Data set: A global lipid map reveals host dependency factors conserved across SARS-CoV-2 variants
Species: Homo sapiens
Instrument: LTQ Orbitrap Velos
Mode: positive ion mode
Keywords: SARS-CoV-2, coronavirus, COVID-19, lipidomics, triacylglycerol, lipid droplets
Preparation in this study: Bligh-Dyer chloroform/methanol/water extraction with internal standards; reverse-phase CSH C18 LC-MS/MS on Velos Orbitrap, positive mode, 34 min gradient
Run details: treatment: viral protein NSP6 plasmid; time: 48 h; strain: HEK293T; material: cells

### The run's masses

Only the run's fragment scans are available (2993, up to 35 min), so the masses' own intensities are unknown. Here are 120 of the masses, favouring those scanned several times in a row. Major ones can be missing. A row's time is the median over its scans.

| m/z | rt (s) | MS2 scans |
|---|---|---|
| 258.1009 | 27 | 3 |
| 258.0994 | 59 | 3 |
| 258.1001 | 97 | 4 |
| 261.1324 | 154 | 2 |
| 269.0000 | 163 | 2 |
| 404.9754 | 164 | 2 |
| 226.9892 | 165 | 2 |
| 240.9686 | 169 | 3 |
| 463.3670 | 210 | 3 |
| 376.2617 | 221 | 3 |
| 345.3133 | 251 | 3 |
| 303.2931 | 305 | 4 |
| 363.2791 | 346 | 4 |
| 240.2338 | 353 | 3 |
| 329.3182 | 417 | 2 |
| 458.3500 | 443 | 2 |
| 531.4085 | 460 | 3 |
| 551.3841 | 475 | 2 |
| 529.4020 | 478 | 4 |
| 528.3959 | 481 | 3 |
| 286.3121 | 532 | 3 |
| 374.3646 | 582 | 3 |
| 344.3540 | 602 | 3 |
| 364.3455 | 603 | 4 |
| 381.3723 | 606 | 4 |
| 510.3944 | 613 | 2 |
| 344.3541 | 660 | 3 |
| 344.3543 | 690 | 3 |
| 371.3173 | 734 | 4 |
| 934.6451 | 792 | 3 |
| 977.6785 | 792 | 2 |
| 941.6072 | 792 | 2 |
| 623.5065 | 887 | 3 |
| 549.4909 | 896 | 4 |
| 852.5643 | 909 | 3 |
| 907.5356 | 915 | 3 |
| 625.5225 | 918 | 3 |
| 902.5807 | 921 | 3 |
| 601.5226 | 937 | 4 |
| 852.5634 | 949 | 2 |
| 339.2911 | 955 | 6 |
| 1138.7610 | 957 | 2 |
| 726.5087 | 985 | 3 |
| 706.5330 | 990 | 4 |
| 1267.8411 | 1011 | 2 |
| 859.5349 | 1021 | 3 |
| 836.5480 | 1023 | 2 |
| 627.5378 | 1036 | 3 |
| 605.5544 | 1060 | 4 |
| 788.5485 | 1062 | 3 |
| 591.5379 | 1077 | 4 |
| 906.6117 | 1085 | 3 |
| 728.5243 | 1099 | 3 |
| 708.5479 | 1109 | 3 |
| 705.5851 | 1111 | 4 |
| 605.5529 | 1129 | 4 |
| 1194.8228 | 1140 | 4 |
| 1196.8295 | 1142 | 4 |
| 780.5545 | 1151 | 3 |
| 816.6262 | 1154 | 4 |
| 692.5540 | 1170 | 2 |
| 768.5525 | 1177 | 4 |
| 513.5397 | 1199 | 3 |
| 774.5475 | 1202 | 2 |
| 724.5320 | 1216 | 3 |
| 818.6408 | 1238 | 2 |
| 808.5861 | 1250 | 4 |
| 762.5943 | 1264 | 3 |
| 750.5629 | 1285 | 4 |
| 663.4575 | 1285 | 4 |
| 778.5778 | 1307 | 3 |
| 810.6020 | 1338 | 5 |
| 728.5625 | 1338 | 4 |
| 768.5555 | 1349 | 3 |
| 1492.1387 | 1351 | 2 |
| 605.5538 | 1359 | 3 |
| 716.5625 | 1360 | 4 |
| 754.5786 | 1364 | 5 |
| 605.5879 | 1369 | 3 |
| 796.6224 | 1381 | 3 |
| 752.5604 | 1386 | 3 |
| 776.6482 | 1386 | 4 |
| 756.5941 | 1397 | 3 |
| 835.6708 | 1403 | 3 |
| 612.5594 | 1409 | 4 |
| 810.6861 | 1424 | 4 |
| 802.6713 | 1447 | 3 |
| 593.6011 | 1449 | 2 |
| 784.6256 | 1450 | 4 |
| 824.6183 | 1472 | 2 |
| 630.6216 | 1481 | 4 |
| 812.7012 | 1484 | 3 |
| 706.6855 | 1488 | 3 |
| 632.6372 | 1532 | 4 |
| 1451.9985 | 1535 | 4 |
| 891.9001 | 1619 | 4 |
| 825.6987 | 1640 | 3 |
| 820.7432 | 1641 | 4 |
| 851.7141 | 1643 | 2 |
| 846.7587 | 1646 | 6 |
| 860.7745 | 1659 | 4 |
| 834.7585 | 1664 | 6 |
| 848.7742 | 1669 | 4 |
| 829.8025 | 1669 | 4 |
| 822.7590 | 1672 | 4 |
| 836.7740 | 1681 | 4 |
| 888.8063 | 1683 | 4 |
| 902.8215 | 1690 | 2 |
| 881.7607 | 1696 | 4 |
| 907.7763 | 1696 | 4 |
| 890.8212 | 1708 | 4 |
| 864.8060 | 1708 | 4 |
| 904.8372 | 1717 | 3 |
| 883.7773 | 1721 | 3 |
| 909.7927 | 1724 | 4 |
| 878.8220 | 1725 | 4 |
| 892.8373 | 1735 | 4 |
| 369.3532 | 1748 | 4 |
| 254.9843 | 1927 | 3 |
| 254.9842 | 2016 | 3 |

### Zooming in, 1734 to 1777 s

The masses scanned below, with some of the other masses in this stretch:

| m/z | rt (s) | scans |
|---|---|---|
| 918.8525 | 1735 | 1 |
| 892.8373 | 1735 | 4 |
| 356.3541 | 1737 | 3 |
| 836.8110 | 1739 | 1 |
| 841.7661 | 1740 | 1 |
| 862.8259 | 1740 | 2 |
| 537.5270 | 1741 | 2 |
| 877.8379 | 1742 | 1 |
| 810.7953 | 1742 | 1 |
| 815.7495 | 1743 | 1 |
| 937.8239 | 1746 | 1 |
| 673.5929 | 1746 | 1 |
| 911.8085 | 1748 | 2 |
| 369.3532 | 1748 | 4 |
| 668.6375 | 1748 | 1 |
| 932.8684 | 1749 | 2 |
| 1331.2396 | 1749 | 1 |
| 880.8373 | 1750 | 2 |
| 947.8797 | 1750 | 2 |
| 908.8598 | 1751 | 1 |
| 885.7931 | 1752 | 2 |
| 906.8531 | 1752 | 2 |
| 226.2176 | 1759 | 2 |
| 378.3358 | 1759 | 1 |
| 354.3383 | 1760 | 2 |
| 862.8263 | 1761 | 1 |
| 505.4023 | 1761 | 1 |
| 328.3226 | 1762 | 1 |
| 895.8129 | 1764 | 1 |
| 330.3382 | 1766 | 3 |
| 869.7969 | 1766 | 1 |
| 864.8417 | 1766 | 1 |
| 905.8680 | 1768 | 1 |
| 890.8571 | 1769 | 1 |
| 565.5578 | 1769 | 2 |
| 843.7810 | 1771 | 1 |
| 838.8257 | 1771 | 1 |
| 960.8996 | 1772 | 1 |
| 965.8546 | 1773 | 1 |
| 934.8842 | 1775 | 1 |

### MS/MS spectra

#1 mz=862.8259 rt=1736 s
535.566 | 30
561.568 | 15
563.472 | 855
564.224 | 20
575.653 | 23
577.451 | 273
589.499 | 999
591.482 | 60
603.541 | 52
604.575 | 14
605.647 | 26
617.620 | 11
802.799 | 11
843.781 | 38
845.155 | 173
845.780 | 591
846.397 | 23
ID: Tentative composition C55H108NO5+. A better scan would help confirm this. Some main peaks are unassigned, so the spectrum may be mixed.

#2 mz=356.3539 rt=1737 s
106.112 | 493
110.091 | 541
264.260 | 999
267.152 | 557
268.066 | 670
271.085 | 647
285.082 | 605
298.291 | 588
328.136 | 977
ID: Tentative composition C22H46NO2+.

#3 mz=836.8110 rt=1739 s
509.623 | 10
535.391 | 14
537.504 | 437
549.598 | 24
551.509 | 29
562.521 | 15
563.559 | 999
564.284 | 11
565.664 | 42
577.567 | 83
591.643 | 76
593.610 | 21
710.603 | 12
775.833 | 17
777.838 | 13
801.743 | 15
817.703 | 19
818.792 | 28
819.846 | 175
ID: Tentative composition C53H106NO5+.

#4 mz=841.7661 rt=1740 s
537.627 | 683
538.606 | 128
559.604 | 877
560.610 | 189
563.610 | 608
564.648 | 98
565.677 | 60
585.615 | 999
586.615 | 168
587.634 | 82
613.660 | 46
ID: Tentative composition C53H102NaO5+. Another ion of the same compound would help confirm this.

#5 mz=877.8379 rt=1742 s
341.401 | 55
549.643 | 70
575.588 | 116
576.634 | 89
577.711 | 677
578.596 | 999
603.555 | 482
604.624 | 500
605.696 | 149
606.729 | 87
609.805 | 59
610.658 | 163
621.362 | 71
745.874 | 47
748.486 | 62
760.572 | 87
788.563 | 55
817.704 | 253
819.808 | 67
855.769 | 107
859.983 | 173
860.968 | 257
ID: Tentative composition C55H109N2O5+. A better scan would help confirm this.

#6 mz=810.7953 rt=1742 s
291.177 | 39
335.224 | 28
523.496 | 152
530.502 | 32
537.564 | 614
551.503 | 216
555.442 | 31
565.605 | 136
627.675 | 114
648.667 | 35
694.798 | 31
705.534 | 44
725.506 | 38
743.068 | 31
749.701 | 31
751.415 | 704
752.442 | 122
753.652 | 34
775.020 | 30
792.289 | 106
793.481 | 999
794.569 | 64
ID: Tentative composition C51H104NO5+.

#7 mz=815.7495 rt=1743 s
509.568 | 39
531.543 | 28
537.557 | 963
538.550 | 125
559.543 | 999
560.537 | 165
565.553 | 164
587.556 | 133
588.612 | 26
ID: Tentative composition C51H100NaO5+. Another ion of the same compound would help confirm this.

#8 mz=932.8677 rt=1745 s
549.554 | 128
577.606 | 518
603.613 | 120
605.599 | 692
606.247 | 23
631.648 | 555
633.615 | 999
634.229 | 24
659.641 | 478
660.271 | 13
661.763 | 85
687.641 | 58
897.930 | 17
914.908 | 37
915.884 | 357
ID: Tentative composition C59H114NO6+.

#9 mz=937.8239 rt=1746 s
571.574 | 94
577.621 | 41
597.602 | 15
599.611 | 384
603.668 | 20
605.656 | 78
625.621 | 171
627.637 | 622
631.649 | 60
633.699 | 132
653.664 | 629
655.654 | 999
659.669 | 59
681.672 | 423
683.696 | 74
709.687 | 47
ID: The ion is C59H110NaO6+. A better scan would help confirm this.

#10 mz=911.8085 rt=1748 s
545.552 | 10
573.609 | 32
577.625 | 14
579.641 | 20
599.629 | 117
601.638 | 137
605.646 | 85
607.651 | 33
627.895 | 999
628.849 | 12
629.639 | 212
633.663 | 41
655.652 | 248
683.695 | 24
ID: The ion is C57H108NaO6+. A better scan would help confirm this.

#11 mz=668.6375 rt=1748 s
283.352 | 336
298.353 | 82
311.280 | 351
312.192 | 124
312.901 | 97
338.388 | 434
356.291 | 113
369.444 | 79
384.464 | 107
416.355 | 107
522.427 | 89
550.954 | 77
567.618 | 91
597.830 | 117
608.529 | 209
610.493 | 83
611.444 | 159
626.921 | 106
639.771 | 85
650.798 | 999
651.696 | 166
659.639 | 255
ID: Tentative composition C45H82NO2+. A better scan would help confirm this.

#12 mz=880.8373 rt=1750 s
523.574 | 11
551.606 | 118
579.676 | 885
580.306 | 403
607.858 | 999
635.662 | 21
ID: Tentative composition C55H110NO6+. Some main peaks are unassigned, so the spectrum may be mixed.

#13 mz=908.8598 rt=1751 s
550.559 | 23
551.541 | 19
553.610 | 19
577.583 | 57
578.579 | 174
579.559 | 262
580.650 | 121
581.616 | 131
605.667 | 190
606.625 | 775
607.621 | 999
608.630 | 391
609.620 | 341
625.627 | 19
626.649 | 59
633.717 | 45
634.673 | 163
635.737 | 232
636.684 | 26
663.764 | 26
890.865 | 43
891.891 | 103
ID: Tentative composition C57H112NO6+. What was isolated is the M+2 isotope of that ion.

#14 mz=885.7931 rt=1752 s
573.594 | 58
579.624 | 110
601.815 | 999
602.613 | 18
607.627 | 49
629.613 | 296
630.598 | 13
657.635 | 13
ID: The ion is C55H106NaO6+. A better scan would help confirm this. Some main peaks are unassigned, so the spectrum may be mixed.

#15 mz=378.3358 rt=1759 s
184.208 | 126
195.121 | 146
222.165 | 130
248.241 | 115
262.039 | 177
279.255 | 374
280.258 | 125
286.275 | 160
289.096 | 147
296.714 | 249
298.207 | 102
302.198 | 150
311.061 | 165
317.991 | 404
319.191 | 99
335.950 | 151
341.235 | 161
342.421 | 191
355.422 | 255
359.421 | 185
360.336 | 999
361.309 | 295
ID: Tentative composition C22H45NNaO2+. Another ion of the same compound would help confirm this. Some main peaks are unassigned, so the spectrum may be mixed.

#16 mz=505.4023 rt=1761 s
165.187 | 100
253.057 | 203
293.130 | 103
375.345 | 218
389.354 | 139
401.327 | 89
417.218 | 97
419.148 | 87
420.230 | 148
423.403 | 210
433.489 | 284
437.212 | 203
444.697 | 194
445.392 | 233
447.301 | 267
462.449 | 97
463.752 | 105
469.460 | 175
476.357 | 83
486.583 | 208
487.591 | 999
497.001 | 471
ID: Tentative composition C30H53N2O4+. A better scan would help confirm this. Some main peaks are unassigned, so the spectrum may be mixed.

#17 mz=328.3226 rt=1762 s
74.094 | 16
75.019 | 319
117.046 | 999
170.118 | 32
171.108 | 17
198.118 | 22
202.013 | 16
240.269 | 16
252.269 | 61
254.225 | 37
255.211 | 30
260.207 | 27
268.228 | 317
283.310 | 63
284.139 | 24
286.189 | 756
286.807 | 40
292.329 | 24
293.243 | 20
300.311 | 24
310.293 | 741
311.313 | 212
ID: Tentative composition C20H42NO2+. Some main peaks are unassigned, so the spectrum may be mixed.

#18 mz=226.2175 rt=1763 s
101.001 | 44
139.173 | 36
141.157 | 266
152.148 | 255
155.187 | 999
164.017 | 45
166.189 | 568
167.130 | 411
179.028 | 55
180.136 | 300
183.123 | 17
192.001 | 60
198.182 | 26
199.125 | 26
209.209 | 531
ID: Tentative composition C14H28NO+. A better scan would help confirm this. Some main peaks are unassigned, so the spectrum may be mixed.

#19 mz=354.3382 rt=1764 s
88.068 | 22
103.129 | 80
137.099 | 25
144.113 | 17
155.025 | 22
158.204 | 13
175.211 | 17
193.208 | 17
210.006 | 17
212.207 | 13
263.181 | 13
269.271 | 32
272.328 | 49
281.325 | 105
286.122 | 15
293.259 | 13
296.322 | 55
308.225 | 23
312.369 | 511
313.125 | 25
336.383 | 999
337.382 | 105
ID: The ion is C22H44NO2+. A better scan would help confirm this. Some main peaks are unassigned, so the spectrum may be mixed.

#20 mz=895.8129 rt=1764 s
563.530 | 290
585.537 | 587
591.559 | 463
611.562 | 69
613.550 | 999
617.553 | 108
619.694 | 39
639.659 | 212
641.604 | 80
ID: Tentative composition C57H108NaO5+. Another ion of the same compound would help confirm this.

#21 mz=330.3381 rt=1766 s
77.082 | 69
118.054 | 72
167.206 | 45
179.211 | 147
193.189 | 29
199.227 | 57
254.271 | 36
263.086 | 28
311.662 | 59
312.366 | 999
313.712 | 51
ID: Tentative composition C20H44NO2+. Some main peaks are unassigned, so the spectrum may be mixed.

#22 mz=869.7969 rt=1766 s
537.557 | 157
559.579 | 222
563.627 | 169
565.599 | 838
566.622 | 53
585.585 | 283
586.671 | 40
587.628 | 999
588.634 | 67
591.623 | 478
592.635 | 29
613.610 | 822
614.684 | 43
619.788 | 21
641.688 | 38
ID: Tentative composition C55H106NaO5+. Another ion of the same compound would help confirm this.

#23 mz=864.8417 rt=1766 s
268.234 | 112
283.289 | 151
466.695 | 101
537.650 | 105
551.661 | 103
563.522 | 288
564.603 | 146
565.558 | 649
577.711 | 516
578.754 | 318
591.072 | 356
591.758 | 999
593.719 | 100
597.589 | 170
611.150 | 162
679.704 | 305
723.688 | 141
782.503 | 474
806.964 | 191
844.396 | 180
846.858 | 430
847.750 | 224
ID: Tentative composition C55H110NO5+.

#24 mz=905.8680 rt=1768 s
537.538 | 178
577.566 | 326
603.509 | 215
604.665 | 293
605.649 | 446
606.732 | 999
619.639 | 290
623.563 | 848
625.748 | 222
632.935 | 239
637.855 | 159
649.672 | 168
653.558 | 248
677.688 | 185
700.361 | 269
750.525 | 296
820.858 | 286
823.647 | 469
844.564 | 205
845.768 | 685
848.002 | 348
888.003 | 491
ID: Tentative composition C57H113N2O5+. Another ion of the same compound would help confirm this.

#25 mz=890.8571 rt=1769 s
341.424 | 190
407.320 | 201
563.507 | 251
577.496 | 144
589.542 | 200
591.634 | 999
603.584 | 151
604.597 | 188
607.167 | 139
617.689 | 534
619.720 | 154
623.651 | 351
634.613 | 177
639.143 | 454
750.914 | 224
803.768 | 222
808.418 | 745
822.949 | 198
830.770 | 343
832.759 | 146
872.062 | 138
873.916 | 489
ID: Tentative composition C57H112NO5+. A better scan would help confirm this.

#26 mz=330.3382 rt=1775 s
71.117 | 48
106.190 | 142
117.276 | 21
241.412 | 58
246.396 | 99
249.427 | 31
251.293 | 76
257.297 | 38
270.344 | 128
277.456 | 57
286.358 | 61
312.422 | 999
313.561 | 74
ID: The ion is C20H44NO2+. Some main peaks are unassigned, so the spectrum may be mixed.

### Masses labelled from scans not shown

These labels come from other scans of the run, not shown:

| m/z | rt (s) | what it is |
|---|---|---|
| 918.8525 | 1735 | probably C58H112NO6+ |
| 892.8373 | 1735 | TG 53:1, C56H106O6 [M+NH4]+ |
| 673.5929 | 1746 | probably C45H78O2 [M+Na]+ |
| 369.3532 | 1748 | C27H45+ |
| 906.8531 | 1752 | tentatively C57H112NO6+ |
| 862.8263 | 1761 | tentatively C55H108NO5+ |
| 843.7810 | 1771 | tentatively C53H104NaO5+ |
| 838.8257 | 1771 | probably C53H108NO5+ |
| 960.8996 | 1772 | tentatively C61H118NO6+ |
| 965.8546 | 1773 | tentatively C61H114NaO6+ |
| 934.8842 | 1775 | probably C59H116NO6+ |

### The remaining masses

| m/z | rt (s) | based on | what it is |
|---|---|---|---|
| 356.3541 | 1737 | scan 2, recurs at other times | tentatively C22H46NO2+ (perhaps background, or a peak's tail) |
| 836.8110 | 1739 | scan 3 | tentatively C53H106NO5+ |
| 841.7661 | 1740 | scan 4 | tentatively C53H102NaO5+ |
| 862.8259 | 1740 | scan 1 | tentatively C55H108NO5+ (the spectrum may be mixed) |
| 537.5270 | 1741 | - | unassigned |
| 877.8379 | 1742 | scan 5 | tentatively C55H109N2O5+ |
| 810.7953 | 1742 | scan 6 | tentatively C51H104NO5+ |
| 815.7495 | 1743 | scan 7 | tentatively C51H100NaO5+ |
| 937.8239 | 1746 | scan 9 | probably C59H110NaO6+ |
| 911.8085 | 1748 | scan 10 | probably C57H108NaO6+ |
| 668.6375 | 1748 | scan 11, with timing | probably [M+NH4]+ of the molecule that gives 673.5929 (C45H78O2) |
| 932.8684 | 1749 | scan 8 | tentatively C59H114NO6+ |
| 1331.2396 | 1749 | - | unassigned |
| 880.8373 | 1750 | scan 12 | tentatively C55H110NO6+ (the spectrum may be mixed) |
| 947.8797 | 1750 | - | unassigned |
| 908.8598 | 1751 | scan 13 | perhaps an isotope peak of C57H112NO6+ |
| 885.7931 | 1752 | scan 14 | probably C55H106NaO6+ (the spectrum may be mixed) |
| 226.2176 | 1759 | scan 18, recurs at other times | tentatively C14H28NO+ (the spectrum may be mixed) (perhaps background, or a peak's tail) |
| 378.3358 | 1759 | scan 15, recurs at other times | tentatively C22H45NNaO2+ (the spectrum may be mixed) (perhaps background, or a peak's tail) |
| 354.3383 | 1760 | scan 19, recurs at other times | probably C22H44NO2+ (the spectrum may be mixed) (perhaps background, or a peak's tail) |
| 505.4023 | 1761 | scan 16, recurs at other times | tentatively C30H53N2O4+ (the spectrum may be mixed) (perhaps background, or a peak's tail) |
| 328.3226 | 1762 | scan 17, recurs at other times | tentatively C20H42NO2+ (the spectrum may be mixed) (perhaps background, or a peak's tail) |
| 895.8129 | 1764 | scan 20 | tentatively C57H108NaO5+ |
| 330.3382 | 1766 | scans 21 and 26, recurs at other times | tentatively C20H44NO2+ (the spectrum may be mixed) (perhaps background, or a peak's tail) |
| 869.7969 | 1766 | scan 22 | tentatively C55H106NaO5+ |
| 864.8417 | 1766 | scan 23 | tentatively C55H110NO5+ |
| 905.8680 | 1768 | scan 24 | tentatively C57H113N2O5+ |
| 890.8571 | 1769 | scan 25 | tentatively C57H112NO5+ |
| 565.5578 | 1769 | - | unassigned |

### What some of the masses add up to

- At 1746 s, 2 masses probably come from one molecule, C45H78O2: 673.5929 [M+Na]+ and 668.6375 [M+NH4]+.